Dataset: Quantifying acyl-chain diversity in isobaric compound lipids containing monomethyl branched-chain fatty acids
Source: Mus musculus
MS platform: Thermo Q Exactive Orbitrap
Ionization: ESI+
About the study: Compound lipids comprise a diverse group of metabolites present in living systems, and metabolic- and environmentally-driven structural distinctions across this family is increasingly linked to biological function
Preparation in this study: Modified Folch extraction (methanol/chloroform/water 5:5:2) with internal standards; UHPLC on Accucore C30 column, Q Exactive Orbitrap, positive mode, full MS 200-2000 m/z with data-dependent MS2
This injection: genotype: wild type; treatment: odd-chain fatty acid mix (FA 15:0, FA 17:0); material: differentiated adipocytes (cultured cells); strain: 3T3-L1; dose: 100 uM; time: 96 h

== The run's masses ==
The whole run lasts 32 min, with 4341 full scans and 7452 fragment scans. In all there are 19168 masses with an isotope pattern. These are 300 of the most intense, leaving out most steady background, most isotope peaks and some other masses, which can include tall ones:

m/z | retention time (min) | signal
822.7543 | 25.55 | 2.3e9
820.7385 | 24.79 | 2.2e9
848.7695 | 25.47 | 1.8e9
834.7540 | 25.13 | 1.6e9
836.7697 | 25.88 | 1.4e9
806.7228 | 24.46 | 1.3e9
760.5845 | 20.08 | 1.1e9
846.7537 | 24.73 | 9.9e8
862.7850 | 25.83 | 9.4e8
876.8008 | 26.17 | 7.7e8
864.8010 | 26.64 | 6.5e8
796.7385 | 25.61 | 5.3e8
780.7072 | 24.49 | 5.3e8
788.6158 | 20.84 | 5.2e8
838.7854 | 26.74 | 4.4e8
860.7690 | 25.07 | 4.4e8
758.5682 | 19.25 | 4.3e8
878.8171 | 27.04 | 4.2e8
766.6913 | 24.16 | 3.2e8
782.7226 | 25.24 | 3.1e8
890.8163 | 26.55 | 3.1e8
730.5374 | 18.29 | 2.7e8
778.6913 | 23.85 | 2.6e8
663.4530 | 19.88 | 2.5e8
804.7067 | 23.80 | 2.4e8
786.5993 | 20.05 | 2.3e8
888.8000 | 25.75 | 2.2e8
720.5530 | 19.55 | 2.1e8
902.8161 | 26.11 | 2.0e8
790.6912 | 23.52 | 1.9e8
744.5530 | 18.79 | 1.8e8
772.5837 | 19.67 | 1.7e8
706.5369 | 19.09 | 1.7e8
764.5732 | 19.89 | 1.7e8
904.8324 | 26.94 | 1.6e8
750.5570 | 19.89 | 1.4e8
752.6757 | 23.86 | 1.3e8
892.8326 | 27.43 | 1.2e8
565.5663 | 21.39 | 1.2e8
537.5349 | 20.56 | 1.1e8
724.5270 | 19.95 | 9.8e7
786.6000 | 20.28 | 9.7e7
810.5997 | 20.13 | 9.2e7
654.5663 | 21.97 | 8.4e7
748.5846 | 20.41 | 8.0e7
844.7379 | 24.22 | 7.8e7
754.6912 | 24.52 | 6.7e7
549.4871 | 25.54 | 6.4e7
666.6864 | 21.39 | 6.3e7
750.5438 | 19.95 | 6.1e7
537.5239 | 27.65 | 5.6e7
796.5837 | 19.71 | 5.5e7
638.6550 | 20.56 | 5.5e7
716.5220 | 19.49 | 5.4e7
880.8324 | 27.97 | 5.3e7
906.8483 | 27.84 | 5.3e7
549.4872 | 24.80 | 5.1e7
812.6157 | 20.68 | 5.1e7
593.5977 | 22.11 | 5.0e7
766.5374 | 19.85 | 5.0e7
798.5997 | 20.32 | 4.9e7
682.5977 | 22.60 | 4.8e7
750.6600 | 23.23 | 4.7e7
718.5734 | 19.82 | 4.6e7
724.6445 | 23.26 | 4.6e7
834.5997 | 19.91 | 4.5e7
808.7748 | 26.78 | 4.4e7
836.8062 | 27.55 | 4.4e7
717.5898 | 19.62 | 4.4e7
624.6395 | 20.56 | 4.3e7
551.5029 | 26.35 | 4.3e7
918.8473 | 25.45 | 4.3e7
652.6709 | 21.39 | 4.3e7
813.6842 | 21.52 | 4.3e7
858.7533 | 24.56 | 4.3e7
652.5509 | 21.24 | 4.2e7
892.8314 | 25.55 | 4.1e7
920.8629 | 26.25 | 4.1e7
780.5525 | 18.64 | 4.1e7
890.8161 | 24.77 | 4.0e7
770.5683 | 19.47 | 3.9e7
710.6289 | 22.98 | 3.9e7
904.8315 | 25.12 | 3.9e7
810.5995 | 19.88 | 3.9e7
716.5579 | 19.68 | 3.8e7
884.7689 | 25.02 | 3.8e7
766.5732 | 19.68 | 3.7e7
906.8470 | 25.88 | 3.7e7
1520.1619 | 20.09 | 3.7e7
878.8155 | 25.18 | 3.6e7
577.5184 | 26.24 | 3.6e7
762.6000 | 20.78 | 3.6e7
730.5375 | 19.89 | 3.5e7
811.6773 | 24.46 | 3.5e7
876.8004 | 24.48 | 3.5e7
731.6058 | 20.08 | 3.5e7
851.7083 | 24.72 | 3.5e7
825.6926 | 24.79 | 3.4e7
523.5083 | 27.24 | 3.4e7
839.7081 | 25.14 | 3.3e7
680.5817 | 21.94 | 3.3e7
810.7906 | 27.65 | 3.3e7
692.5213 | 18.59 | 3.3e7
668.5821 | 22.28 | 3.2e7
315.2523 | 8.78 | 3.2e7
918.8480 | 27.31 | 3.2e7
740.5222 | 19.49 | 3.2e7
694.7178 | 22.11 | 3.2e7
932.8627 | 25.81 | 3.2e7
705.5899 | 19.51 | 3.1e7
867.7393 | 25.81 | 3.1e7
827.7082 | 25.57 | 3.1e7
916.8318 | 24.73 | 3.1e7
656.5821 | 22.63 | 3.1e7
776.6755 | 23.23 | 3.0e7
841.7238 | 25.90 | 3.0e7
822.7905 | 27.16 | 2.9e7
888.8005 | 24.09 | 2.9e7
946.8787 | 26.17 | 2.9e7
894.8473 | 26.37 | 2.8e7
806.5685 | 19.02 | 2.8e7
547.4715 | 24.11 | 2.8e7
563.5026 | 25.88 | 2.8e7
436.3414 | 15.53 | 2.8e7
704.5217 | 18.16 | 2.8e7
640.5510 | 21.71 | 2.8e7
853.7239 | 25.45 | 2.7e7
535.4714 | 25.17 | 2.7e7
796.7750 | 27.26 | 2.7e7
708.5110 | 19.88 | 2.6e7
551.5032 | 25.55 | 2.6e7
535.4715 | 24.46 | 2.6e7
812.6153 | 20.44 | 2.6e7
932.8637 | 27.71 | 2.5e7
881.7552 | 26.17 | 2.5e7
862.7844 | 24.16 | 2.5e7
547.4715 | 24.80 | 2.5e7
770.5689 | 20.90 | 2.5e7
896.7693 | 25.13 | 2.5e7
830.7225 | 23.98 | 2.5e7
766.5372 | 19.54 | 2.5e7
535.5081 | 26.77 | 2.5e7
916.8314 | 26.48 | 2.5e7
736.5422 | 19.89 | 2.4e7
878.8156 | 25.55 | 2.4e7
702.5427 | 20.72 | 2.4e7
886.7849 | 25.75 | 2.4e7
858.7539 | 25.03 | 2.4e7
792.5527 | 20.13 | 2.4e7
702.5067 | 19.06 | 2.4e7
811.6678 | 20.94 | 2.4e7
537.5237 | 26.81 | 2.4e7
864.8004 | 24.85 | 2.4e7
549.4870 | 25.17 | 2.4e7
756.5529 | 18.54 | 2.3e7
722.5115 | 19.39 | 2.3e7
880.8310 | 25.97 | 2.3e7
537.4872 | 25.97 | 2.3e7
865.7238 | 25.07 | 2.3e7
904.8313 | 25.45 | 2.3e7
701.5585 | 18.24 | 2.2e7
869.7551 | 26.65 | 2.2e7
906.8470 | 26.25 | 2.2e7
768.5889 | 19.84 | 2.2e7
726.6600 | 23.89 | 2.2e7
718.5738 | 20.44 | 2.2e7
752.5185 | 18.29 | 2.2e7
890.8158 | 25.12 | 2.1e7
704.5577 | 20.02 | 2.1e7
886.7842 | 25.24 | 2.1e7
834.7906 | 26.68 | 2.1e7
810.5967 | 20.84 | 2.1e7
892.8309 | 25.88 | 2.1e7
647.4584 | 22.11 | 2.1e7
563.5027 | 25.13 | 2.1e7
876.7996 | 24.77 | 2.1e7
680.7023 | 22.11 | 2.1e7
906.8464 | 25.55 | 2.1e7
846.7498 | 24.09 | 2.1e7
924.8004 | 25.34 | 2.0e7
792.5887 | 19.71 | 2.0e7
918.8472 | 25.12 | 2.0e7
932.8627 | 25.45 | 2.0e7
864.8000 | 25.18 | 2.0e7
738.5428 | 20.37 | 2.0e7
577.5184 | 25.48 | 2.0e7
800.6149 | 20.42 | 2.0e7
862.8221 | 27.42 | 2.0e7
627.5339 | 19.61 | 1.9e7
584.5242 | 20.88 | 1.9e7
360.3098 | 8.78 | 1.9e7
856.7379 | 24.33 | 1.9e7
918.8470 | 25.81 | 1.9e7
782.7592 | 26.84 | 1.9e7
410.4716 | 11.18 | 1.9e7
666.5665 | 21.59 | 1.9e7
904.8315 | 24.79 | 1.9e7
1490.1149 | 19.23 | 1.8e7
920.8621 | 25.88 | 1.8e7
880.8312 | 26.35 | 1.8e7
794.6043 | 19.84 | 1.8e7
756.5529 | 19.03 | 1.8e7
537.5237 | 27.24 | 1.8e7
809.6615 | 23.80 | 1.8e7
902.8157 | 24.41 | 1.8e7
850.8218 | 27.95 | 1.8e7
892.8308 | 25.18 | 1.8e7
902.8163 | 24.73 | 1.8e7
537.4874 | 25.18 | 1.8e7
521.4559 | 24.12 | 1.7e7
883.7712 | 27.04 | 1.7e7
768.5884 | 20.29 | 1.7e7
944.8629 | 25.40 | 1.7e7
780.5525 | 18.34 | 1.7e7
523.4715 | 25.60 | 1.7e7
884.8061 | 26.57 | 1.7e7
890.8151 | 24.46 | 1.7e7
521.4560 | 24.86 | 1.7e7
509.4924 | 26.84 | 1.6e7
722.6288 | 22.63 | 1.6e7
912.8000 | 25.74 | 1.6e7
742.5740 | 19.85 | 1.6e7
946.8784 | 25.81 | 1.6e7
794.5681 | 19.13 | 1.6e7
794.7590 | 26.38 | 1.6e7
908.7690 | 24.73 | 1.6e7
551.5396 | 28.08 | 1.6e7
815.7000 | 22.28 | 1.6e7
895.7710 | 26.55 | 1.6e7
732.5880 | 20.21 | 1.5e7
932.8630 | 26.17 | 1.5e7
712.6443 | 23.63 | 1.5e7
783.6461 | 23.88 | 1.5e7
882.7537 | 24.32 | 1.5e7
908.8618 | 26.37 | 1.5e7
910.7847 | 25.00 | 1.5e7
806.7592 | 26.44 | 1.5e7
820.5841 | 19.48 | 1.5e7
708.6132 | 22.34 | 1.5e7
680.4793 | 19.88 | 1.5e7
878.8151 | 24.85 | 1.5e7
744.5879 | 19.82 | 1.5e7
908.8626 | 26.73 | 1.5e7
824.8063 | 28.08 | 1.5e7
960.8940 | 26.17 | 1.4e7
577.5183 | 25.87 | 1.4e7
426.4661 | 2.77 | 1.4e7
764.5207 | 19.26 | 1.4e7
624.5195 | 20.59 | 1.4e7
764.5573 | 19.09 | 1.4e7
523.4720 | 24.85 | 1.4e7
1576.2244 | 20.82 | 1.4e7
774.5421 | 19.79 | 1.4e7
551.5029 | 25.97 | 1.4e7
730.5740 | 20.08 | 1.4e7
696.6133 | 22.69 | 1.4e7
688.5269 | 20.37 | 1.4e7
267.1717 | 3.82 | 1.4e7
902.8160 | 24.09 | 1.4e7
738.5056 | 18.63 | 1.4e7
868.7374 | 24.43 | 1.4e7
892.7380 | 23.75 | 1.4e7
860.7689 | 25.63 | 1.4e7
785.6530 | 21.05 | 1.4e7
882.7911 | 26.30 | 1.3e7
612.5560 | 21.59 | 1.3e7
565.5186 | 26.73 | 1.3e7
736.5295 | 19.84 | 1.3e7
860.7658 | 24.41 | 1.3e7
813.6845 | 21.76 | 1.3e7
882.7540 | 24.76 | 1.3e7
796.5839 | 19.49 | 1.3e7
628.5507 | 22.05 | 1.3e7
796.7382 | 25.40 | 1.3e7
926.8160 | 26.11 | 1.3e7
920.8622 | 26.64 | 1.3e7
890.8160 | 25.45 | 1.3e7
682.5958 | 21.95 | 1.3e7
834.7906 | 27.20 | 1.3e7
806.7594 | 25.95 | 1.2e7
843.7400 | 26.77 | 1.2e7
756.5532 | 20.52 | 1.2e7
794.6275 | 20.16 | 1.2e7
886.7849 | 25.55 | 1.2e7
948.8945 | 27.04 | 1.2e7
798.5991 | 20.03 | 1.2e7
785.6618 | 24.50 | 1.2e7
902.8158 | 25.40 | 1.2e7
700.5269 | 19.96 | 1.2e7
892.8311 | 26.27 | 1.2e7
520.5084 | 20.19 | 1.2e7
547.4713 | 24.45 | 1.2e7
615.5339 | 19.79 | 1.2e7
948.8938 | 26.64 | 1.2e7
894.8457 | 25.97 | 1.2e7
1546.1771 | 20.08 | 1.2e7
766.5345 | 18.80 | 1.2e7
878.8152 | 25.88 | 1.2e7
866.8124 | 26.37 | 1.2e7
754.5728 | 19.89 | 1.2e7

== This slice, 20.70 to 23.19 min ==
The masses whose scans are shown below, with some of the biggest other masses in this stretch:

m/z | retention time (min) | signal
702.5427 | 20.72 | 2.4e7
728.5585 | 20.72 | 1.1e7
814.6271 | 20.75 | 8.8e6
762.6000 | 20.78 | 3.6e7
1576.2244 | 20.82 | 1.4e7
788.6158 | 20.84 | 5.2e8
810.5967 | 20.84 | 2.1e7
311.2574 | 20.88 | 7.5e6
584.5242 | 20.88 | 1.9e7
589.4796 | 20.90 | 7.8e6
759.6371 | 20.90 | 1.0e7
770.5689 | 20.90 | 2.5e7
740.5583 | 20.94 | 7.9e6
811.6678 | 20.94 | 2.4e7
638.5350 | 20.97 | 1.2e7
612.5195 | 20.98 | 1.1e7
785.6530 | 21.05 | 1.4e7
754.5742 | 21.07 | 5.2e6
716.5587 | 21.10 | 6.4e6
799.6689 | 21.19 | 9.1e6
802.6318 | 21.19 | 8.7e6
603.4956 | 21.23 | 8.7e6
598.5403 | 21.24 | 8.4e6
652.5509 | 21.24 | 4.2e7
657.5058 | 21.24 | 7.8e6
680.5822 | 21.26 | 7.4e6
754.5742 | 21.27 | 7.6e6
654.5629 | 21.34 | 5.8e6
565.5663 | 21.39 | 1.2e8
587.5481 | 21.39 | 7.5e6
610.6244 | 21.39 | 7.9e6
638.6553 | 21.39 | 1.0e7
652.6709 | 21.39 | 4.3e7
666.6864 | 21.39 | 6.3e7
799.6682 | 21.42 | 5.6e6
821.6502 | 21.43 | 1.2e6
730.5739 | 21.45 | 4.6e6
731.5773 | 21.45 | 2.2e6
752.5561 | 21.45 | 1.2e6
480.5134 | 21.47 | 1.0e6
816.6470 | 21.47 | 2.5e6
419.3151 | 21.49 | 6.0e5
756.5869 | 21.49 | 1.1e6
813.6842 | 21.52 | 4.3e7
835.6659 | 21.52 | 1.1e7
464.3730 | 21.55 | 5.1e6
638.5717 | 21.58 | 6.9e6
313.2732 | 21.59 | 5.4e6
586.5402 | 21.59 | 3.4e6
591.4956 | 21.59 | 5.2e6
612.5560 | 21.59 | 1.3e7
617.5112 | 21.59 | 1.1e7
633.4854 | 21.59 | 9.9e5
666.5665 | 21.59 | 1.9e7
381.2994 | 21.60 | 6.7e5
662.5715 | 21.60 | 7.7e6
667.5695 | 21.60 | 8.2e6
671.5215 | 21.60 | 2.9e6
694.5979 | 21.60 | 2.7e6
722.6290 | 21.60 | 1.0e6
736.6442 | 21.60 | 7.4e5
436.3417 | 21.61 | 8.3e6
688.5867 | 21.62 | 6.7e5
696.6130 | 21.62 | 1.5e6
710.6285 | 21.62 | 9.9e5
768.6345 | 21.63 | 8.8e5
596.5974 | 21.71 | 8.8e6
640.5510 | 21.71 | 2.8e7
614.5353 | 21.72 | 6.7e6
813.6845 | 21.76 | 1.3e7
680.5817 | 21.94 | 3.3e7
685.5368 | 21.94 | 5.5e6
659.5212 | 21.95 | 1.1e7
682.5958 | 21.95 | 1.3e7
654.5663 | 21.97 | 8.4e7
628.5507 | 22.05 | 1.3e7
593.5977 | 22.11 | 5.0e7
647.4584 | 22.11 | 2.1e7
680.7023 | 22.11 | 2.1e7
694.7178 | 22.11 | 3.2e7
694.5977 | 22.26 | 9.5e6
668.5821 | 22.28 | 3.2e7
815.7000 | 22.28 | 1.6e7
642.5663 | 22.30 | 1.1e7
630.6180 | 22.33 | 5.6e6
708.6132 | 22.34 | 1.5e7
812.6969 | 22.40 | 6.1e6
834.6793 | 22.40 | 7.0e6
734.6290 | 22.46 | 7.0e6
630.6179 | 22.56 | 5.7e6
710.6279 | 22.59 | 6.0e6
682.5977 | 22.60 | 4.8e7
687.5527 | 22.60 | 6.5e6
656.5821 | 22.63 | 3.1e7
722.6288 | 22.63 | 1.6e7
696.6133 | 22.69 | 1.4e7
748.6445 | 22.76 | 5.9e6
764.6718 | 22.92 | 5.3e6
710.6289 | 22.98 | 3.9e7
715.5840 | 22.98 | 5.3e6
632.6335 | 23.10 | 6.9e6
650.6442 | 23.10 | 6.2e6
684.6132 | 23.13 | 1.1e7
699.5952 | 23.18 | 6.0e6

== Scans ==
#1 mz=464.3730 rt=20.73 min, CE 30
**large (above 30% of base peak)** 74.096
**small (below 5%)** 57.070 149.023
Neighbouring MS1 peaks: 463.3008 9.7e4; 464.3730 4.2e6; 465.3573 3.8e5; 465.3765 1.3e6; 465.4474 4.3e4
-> Tentative composition C28H50NO4+. (p = 0.78).
Assigned peaks: 57.070 C4H9+; 74.096 C4H12N+

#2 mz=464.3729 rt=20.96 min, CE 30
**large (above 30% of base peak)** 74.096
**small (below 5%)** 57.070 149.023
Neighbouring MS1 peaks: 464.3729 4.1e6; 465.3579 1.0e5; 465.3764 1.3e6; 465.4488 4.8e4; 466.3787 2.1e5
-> Tentative composition C28H50NO4+. (p = 0.78).
Assigned peaks: 74.096 C4H12N+

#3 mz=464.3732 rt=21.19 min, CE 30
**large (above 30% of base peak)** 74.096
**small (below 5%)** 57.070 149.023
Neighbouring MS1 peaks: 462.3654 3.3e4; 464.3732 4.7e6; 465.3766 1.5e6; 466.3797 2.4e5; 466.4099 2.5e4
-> Tentative composition C28H50NO4+. (p = 0.78).
Assigned peaks: 74.096 C4H12N+

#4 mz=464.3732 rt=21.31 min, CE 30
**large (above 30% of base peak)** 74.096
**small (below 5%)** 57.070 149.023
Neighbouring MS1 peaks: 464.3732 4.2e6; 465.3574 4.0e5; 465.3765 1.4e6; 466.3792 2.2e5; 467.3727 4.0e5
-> Tentative composition C28H50NO4+. (p = 0.78).
Assigned peaks: 74.096 C4H12N+

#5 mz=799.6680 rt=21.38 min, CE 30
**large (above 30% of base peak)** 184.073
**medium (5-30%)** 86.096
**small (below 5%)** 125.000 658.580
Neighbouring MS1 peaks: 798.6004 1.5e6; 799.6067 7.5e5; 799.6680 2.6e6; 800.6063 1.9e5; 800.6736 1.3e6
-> Fragments are those of a sphingomyelin. Mass fits SM 41:2;O2, C46H91N2O6P, as [M+H]+.
Assigned peaks: 86.096 C5H12N+; 184.073 C5H15NO4P+

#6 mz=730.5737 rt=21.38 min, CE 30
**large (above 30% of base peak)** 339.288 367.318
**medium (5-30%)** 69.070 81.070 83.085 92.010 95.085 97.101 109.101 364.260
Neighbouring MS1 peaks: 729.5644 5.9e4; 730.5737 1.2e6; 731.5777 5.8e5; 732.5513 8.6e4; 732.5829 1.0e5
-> Ion formula C41H81NO7P+; adduct and structure open. (p = 1.00).
Assigned peaks: 69.070 C5H9+; 81.070 C6H9+; 83.085 C6H11+; 95.085 C7H11+; 97.101 C7H13+; 109.101 C8H13+; 339.288 C21H39O3+; 364.260 C18H39NO4P+

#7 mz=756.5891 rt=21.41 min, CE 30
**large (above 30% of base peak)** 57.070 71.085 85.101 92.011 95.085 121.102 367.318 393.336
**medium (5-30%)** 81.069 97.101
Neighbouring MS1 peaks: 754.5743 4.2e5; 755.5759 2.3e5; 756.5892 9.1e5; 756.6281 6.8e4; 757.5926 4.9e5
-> Tentative composition C43H83NO7P+. (p = 0.51).
Assigned peaks: 57.070 C4H9+; 71.085 C5H11+; 81.069 C6H9+; 85.101 C6H13+; 95.085 C7H11+; 97.101 C7H13+; 121.102 C9H13+; 393.336 C25H45O3+

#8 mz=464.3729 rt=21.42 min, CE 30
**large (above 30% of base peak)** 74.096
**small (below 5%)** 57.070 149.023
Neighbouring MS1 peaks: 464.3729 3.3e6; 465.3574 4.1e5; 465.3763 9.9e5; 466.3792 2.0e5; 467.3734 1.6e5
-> Tentative composition C28H50NO4+. (p = 0.78).
Assigned peaks: 74.096 C4H12N+; 149.023 C8H5O3+

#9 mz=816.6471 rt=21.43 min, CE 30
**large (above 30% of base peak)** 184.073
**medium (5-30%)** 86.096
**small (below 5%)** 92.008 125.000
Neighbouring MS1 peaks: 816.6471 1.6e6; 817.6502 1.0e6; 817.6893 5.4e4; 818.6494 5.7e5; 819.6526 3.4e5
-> Fragments are those of a phosphatidylcholine. Mass fits PC 38:1, C46H90NO8P, as [M+H]+. Only the total of carbons and double bonds is known.
Assigned peaks: 86.096 C5H12N+; 184.073 C5H15NO4P+

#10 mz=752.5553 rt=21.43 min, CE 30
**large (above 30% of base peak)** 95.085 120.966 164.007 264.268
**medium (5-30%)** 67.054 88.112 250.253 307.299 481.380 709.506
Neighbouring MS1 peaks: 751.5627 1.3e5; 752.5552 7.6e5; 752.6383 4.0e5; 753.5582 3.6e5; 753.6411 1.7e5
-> Probably PE O-36:2, C41H80NO7P, as [M+Na]+. (p = 0.73).
Assigned peaks: 67.054 C5H7+; 88.112 C5H14N+; 95.085 C7H11+; 164.007 C2H8NNaO4P+; 250.253 C17H32N+; 264.268 C18H34N+; 307.299 C21H39O+; 481.380 C29H54O3P+

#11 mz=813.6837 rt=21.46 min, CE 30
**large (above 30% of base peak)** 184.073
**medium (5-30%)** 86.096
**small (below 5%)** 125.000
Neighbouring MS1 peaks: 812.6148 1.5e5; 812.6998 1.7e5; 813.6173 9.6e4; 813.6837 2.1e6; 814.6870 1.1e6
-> sphingomyelin; SM 42:2;O2; C47H93N2O6P; [M+H]+.
Assigned peaks: 86.096 C5H12N+; 184.073 C5H15NO4P+

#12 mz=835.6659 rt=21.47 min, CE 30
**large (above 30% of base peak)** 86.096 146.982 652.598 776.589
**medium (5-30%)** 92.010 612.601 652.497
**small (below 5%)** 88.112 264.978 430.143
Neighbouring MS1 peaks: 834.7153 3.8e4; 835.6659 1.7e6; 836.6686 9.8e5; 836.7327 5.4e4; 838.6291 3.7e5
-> Elutes with scan 11, and together they fit one molecule, C47H93N2O6P, as [M+H]+ there and [M+Na]+ here. [M+Na]+ of SM 42:2;O2, C47H93N2O6P. (p = 0.95).
Assigned peaks: 86.096 C5H12N+; 88.112 C5H14N+; 92.010 C3H3NNaO+; 146.982 C2H5NaO4P+; 652.598 C42H79NNaO2+; 776.589 C44H84NNaO6P+ (loss of C3H9N)

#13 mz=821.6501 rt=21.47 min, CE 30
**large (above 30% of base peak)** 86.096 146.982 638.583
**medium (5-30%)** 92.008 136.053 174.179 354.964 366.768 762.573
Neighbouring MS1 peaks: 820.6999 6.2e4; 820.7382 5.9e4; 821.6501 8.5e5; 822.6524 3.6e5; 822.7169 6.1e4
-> Appears at about the same time as scan 5, and together they fit one molecule, C46H91N2O6P, as [M+H]+ there and [M+Na]+ here. So this ion is probably C46H91N2NaO6P+.
Assigned peaks: 86.096 C5H12N+; 146.982 C2H5NaO4P+; 638.583 C41H77NNaO2+; 762.573 C43H82NNaO6P+ (loss of C3H9N)

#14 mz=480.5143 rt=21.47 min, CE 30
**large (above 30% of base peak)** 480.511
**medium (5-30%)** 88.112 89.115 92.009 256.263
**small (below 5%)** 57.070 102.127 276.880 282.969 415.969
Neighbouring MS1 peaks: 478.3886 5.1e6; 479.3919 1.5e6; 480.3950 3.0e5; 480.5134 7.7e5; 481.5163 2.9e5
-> By mass alone: 102.127 C6H16N+, 88.112 C5H14N+, 57.070 C4H9+. No formula scored well. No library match.

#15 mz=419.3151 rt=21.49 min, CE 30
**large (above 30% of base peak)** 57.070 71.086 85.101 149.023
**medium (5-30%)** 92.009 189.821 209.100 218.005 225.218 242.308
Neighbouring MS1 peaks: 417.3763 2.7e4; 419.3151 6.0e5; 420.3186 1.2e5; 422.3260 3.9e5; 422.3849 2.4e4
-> C26H43O4+; most likely C26H42O4 as [M+H]+. No structure assigned. (p = 0.96).
Assigned peaks: 57.070 C4H9+; 71.086 C5H11+; 85.101 C6H13+; 149.023 C8H5O3+

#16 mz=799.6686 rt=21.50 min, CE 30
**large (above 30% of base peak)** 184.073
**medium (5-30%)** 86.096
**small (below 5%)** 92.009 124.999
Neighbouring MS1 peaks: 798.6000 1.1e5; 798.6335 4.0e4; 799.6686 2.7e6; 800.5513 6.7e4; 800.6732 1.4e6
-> [M+H]+ of SM 41:2;O2, C46H91N2O6P (rule-based lipid annotation). Sum composition; the individual chains are not resolved.
Assigned peaks: 86.096 C5H12N+; 184.073 C5H15NO4P+

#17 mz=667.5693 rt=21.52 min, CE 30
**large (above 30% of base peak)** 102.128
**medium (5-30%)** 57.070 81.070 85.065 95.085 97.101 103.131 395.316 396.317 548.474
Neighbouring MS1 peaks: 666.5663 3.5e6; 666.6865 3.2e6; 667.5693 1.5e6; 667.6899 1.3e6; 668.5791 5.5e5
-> Ion formula C40H76NO6+; adduct and structure open. What was isolated is the M+1 isotope of that ion. (p = 0.96)

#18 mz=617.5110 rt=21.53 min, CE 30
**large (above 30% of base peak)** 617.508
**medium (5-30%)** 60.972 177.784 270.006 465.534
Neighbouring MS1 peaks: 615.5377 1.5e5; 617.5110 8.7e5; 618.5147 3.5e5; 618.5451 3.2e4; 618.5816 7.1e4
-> Ion formula C37H70NaO5+; adduct and structure open. Another ion of the same compound would help confirm this.

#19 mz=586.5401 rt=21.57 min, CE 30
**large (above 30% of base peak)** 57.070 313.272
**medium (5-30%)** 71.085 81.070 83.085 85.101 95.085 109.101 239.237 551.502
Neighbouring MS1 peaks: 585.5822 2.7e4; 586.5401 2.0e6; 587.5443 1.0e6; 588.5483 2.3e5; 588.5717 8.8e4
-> diacylglycerol; DG 16:0_16:0; C35H68O5; [M+NH4]+.
Assigned peaks: 57.070 C4H9+; 71.085 C5H11+; 81.070 C6H9+; 83.085 C6H11+; 85.101 C6H13+; 95.085 C7H11+; 109.101 C8H13+; 239.237 C16H31O+; 313.272 C19H37O3+; 551.502 C35H67O4+ (loss of H2O + NH3)

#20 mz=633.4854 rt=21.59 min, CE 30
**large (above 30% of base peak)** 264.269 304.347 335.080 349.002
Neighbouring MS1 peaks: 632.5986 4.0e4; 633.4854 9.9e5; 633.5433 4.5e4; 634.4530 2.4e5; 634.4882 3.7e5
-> Elutes with scan 18, and the two masses fit one molecule, C37H70O5, as [M+Na]+ there and [M+K]+ here. The ion is then C37H70KO5+.

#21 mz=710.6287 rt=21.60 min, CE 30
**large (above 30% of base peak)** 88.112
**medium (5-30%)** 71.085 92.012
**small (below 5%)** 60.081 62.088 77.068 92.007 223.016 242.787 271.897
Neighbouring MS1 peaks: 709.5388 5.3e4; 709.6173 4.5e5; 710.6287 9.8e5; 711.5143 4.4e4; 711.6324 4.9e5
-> By mass alone: 88.112 C5H14N+, 71.085 C5H11+. No formula scored well. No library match.

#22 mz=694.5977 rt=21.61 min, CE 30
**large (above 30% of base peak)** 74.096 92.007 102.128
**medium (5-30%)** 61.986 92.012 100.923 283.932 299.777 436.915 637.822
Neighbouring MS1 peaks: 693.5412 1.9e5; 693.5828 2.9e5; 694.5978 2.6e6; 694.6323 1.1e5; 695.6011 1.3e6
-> Tentative composition C42H80NO6+. A better scan would help confirm this.

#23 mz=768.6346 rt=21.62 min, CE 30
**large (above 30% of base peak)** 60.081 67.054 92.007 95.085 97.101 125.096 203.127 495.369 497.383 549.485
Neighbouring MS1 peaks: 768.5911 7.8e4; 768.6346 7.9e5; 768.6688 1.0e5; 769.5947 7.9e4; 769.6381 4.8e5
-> By mass alone: 125.096 C8H13O+, 97.101 C7H13+, 95.085 C7H11+, 67.054 C5H7+, 60.081 C3H10N+. No formula scored well. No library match.

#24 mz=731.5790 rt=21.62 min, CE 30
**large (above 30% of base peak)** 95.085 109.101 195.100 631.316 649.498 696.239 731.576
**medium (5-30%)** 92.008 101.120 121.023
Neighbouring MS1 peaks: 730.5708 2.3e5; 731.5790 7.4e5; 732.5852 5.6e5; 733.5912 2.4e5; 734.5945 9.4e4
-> Ion formula C43H80NaO7+; adduct and structure open. Another ion of the same compound would help confirm this.

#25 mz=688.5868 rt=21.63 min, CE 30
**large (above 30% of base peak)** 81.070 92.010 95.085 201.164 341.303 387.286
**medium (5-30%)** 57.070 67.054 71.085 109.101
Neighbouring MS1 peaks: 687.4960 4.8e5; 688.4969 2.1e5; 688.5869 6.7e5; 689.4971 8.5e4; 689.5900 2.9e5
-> Ion formula C43H78NO5+; adduct and structure open. (p = 0.98).
Assigned peaks: 57.070 C4H9+; 67.054 C5H7+; 71.085 C5H11+; 81.070 C6H9+; 95.085 C7H11+; 109.101 C8H13+; 201.164 C15H21+

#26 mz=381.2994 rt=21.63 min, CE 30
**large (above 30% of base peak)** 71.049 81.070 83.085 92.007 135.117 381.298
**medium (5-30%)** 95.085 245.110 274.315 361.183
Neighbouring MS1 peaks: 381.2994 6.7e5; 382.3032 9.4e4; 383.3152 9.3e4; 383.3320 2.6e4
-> Ion formula C23H41O4+; adduct and structure open. A better scan would help confirm this.

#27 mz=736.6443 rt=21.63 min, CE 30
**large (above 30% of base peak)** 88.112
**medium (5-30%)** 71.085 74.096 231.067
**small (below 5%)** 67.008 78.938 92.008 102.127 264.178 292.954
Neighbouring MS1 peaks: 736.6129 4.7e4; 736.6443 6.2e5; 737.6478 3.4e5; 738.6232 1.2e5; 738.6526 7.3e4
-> Tentative composition C45H86NO6+. A better scan would help confirm this. (p = 0.70).
Assigned peaks: 71.085 C5H11+

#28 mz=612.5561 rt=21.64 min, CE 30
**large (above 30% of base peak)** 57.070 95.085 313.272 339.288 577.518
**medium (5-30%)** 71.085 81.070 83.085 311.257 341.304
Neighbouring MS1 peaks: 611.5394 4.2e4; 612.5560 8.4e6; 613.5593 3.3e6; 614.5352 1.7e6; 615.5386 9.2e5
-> Appears at about the same time as scan 18, and the two masses fit one molecule, C37H70O5, as [M+Na]+ there and [M+NH4]+ here. Lipid: DG 16:0_18:1 (C37H70O5, [M+NH4]+).
Assigned peaks: 57.070 C4H9+; 71.085 C5H11+; 81.070 C6H9+; 83.085 C6H11+; 95.085 C7H11+; 311.257 C19H35O3+; 313.272 C19H37O3+; 339.288 C21H39O3+; 341.304 C21H41O3+; 577.518 C37H69O4+ (loss of H2O + NH3)

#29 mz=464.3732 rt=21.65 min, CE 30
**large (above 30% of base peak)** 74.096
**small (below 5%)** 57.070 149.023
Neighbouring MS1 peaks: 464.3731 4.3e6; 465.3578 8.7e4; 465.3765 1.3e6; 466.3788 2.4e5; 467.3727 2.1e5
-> Tentative composition C28H50NO4+. (p = 0.78).
Assigned peaks: 74.096 C4H12N+

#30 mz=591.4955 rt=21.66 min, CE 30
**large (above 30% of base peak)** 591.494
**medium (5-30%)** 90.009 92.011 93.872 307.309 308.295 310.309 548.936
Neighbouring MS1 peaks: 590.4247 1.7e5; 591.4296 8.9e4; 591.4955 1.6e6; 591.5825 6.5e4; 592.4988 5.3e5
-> Appears at about the same time as scan 19, and together they fit one molecule, C35H68O5, as [M+NH4]+ there and [M+Na]+ here. The ion is then C35H68NaO5+.

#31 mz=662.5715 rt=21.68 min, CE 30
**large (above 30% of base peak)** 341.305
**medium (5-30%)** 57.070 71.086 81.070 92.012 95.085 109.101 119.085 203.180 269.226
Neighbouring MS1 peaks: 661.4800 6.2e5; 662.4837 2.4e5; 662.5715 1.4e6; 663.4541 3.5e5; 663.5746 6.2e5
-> Tentative composition C41H76NO5+.
Assigned peaks: 57.070 C4H9+; 71.086 C5H11+; 81.070 C6H9+; 95.085 C7H11+; 109.101 C8H13+; 119.085 C9H11+; 269.226 C20H29+; 341.305 C21H41O3+

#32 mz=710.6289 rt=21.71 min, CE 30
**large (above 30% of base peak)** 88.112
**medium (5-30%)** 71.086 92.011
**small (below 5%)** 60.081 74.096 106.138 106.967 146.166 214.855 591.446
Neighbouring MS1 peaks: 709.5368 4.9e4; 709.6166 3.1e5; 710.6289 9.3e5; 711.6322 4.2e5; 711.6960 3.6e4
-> By mass alone: 88.112 C5H14N+, 71.086 C5H11+. Tentative formulas, best first: C43H84NO6+, score 0.86. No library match.

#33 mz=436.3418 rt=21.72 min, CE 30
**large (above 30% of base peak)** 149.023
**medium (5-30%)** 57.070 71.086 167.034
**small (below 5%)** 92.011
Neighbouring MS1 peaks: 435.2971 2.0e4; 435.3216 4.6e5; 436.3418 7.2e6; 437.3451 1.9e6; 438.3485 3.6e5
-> C26H46NO4+; most likely C26H42O4 as [M+NH4]+. No structure assigned. (p = 0.93).
Assigned peaks: 57.070 C4H9+; 71.086 C5H11+; 149.023 C8H5O3+; 167.034 C8H7O4+
Possible structures for C26H42O4 [M+NH4]+ (probability): Dinonyl phthalate, CCCCCCCCCOC(=O)c1ccccc1C(=O)OCCCCCCCCC 11%; Octyl decyl phthalate, CCCCCCCCCCOC(=O)c1ccccc1C(=O)OCCCCCCCC 5%; 1-O-heptyl 2-O-undecyl benzene-1,2-dicarboxylate, CCCCCCCCCCCOC(=O)c1ccccc1C(=O)OCCCCCCC 4%; bis(2-ethylheptyl) benzene-1,2-dicarboxylate, CCCCCC(CC)COC(=O)c1ccccc1C(=O)OCC(CC)CCCCC 3%; none of these 77%

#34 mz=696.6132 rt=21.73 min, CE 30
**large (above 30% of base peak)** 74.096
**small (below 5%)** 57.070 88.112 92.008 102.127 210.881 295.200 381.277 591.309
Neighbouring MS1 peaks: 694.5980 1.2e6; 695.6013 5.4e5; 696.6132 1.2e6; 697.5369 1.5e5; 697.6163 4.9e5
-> Tentative composition C42H82NO6+. A better scan would help confirm this. (p = 0.72).
Assigned peaks: 57.070 C4H9+

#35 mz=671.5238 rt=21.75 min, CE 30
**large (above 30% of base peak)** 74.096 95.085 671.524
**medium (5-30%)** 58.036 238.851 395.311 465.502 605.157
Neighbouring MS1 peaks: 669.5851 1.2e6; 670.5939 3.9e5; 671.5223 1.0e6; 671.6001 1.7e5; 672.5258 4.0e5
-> Tentative composition C40H72NaO6+. A better scan would help confirm this.

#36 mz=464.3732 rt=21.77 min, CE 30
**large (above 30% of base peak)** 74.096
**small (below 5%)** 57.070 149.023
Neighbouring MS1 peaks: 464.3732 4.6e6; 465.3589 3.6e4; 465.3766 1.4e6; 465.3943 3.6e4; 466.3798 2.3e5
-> Tentative composition C28H50NO4+. (p = 0.78).
Assigned peaks: 74.096 C4H12N+

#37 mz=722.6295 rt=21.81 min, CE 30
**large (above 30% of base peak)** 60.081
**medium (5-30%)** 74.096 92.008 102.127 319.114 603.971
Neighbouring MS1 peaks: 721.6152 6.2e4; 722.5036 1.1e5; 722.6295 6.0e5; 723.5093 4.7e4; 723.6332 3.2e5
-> Tentative composition C44H84NO6+. Another ion of the same compound would help confirm this. (p = 0.55).
Assigned peaks: 60.081 C3H10N+; 74.096 C4H12N+; 102.127 C6H16N+

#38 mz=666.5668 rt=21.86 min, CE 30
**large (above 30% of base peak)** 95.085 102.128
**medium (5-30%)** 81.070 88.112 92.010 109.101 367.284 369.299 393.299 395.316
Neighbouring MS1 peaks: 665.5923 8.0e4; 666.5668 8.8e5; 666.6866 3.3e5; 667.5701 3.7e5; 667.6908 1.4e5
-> Tentative composition C40H76NO6+. (p = 0.82). Likely class: Glycerolipids.
Assigned peaks: 81.070 C6H9+; 95.085 C7H11+; 109.101 C8H13+; 367.284 C22H39O4+; 369.299 C22H41O4+; 393.299 C24H41O4+

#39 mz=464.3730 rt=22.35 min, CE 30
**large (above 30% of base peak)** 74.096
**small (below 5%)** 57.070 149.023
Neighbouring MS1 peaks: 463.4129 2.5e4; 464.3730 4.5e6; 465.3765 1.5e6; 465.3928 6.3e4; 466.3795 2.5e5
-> Tentative composition C28H50NO4+. (p = 0.78).
Assigned peaks: 74.096 C4H12N+

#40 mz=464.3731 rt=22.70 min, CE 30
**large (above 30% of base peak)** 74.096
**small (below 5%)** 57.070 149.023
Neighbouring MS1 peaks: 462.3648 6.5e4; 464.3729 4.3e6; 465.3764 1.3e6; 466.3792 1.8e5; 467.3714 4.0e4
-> Tentative composition C28H50NO4+. (p = 0.78).
Assigned peaks: 74.096 C4H12N+

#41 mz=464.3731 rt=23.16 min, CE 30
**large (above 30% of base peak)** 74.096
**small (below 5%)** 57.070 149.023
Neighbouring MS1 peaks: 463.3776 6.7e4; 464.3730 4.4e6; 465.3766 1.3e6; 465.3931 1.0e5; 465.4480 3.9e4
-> Tentative composition C28H50NO4+. (p = 0.78).
Assigned peaks: 74.096 C4H12N+

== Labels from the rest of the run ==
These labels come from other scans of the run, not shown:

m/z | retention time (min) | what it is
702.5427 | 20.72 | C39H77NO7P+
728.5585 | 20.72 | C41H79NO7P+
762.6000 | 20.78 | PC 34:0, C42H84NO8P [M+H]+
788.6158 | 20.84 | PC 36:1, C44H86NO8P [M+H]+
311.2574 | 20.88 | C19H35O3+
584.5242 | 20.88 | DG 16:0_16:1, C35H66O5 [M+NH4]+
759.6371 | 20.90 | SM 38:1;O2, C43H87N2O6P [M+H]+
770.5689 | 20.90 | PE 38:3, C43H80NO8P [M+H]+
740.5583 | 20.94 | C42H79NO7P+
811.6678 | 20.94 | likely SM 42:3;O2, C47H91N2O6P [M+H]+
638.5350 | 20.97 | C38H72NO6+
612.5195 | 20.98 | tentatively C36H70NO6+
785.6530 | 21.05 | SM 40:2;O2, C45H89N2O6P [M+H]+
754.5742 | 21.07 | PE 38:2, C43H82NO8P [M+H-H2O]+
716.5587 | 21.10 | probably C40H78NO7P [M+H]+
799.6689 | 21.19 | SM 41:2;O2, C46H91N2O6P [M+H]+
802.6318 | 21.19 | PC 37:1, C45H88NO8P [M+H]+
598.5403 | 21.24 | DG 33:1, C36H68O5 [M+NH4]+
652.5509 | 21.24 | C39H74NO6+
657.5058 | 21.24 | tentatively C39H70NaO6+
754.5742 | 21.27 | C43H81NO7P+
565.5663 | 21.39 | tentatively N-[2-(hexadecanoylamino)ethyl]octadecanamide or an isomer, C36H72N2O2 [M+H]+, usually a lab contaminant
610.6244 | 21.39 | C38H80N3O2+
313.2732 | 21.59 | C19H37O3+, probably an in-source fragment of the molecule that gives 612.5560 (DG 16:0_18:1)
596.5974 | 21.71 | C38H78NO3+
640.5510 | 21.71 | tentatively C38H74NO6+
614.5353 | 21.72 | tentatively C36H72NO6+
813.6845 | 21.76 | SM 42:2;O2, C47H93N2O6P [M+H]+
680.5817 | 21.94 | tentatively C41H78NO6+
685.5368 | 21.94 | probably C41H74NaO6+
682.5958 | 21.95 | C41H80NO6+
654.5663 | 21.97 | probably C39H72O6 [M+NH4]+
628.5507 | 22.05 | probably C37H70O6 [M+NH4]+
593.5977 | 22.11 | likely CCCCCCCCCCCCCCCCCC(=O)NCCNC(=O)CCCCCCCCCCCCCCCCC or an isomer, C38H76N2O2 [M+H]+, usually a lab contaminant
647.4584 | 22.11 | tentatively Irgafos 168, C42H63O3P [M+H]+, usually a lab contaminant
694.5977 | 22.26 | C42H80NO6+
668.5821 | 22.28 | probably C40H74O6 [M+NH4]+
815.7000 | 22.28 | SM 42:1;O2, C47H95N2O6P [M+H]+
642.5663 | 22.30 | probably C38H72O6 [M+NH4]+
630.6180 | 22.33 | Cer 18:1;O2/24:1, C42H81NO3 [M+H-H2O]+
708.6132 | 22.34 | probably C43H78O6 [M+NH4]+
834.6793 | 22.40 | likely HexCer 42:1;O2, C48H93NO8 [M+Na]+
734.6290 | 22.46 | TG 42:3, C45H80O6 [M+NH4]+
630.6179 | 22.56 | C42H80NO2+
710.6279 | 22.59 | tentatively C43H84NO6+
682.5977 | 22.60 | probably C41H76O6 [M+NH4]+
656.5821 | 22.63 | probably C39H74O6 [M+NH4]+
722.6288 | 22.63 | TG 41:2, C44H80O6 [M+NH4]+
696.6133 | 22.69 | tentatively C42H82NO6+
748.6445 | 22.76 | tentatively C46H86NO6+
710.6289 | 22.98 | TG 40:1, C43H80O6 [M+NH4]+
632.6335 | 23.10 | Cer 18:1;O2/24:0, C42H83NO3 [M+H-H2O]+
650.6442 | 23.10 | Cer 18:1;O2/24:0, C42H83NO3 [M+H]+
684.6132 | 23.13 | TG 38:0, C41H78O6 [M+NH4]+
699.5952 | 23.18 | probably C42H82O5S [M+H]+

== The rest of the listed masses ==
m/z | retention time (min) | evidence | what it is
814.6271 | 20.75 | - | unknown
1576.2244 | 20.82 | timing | probably [2M+H]+ of the molecule that gives 788.6158 (PC 36:1)
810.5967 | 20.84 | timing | probably [M+Na]+ of the molecule that gives 788.6158 (PC 36:1)
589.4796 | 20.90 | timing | probably [M+Na]+ of the molecule that gives 584.5242 (DG 16:0_16:1)
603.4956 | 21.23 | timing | probably [M+Na]+ of the molecule that gives 598.5403 (DG 33:1)
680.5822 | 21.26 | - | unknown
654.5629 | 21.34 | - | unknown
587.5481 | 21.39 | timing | probably [M+Na]+ of the molecule that gives 565.5663 (tentatively N-[2-(hexadecanoylamino)ethyl]octadecanamide or an isomer), usually a lab contaminant
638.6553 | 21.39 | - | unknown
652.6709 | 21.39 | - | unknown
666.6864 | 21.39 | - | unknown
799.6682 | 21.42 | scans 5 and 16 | SM 41:2;O2, C46H91N2O6P [M+H]+
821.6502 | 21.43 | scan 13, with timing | probably [M+Na]+ of the molecule that gives 799.6682 (SM 41:2;O2)
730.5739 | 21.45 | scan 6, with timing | probably [M+H]+ of the molecule that gives 752.5561 (likely PE O-36:2)
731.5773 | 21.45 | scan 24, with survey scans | probably an isotope peak of 730.5739, and not the ion that its scan alone suggests
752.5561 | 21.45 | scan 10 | likely PE O-36:2, C41H80NO7P [M+Na]+
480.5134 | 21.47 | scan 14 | unknown
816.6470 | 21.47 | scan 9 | PC 38:1, C46H90NO8P [M+H]+
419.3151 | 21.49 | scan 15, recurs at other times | probably C26H42O4 [M+H]+ (perhaps background, or a peak's tail)
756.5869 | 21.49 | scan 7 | tentatively C43H83NO7P+
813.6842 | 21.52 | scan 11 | SM 42:2;O2, C47H93N2O6P [M+H]+
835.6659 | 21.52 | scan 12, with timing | probably [M+Na]+ of the molecule that gives 813.6842 (SM 42:2;O2)
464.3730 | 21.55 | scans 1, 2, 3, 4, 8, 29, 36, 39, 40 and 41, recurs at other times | tentatively C28H50NO4+ (perhaps background, or a peak's tail)
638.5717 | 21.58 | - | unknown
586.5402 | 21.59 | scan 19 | DG 16:0_16:0, C35H68O5 [M+NH4]+
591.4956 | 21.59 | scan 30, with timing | probably [M+Na]+ of the molecule that gives 586.5402 (DG 16:0_16:0)
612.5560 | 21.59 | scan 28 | DG 16:0_18:1, C37H70O5 [M+NH4]+
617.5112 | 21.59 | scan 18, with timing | probably [M+Na]+ of the molecule that gives 612.5560 (DG 16:0_18:1)
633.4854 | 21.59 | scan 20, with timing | probably [M+K]+ of the molecule that gives 612.5560 (DG 16:0_18:1)
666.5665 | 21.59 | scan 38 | tentatively C40H76NO6+
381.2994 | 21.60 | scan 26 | probably C23H41O4+
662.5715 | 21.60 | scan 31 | tentatively C41H76NO5+
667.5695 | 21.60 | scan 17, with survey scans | probably an isotope peak of 666.5665
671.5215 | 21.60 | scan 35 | tentatively C40H72NaO6+
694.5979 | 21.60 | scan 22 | tentatively C42H80NO6+
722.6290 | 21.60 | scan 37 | tentatively C44H84NO6+
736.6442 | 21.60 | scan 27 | tentatively C45H86NO6+
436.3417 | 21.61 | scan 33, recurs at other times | probably C26H42O4 [M+NH4]+ (perhaps background, or a peak's tail)
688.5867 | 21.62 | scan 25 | C43H78NO5+
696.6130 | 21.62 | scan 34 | tentatively C42H82NO6+
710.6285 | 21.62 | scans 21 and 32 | unknown
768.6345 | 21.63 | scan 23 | unknown
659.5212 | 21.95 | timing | probably [M+Na]+ of the molecule that gives 654.5663 (C39H72O6)
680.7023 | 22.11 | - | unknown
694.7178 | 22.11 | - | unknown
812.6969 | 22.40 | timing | probably [M+H]+ of the molecule that gives 834.6793 (likely HexCer 42:1;O2)
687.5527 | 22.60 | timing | probably [M+Na]+ of the molecule that gives 682.5977 (C41H76O6)
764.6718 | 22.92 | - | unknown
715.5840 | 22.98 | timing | probably [M+Na]+ of the molecule that gives 710.6289 (TG 40:1)

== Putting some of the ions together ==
- At 20.84 min, 3 masses probably come from one molecule, PC 36:1 (C44H86NO8P): 788.6158 [M+H]+, 810.5967 [M+Na]+ and 1576.2244 [2M+H]+.
- At 20.88 min, 2 masses probably come from one molecule, DG 16:0_16:1 (C35H66O5): 584.5242 [M+NH4]+ and 589.4796 [M+Na]+.
- At 21.24 min, 2 masses probably come from one molecule, DG 33:1 (C36H68O5): 598.5403 [M+NH4]+ and 603.4956 [M+Na]+.
- At 21.39 min, 2 masses probably come from one molecule, tentatively N-[2-(hexadecanoylamino)ethyl]octadecanamide or an isomer (C36H72N2O2), usually a lab contaminant: 565.5663 [M+H]+ and 587.5481 [M+Na]+.
- At 21.42 min, 2 masses probably come from one molecule, SM 41:2;O2 (C46H91N2O6P): 799.6682 [M+H]+ and 821.6502 [M+Na]+.
- At 21.45 min, 2 masses probably come from one molecule, likely PE O-36:2 (C41H80NO7P): 752.5561 [M+Na]+ and 730.5739 [M+H]+.
- At 21.52 min, 2 masses probably come from one molecule, SM 42:2;O2 (C47H93N2O6P): 813.6842 [M+H]+ and 835.6659 [M+Na]+.
- At 21.59 min, 4 masses probably come from one molecule, DG 16:0_18:1 (C37H70O5): 612.5560 [M+NH4]+, 617.5112 [M+Na]+, 633.4854 [M+K]+ and 313.2732 fragment.
- At 21.59 min, 2 masses probably come from one molecule, DG 16:0_16:0 (C35H68O5): 586.5402 [M+NH4]+ and 591.4956 [M+Na]+.
- At 21.97 min, 2 masses probably come from one molecule, C39H72O6: 654.5663 [M+NH4]+ and 659.5212 [M+Na]+.
- At 22.40 min, 2 masses probably come from one molecule, likely HexCer 42:1;O2 (C48H93NO8): 834.6793 [M+Na]+ and 812.6969 [M+H]+.
- At 22.60 min, 2 masses probably come from one molecule, C41H76O6: 682.5977 [M+NH4]+ and 687.5527 [M+Na]+.
- At 22.98 min, 2 masses probably come from one molecule, TG 40:1 (C43H80O6): 710.6289 [M+NH4]+ and 715.5840 [M+Na]+.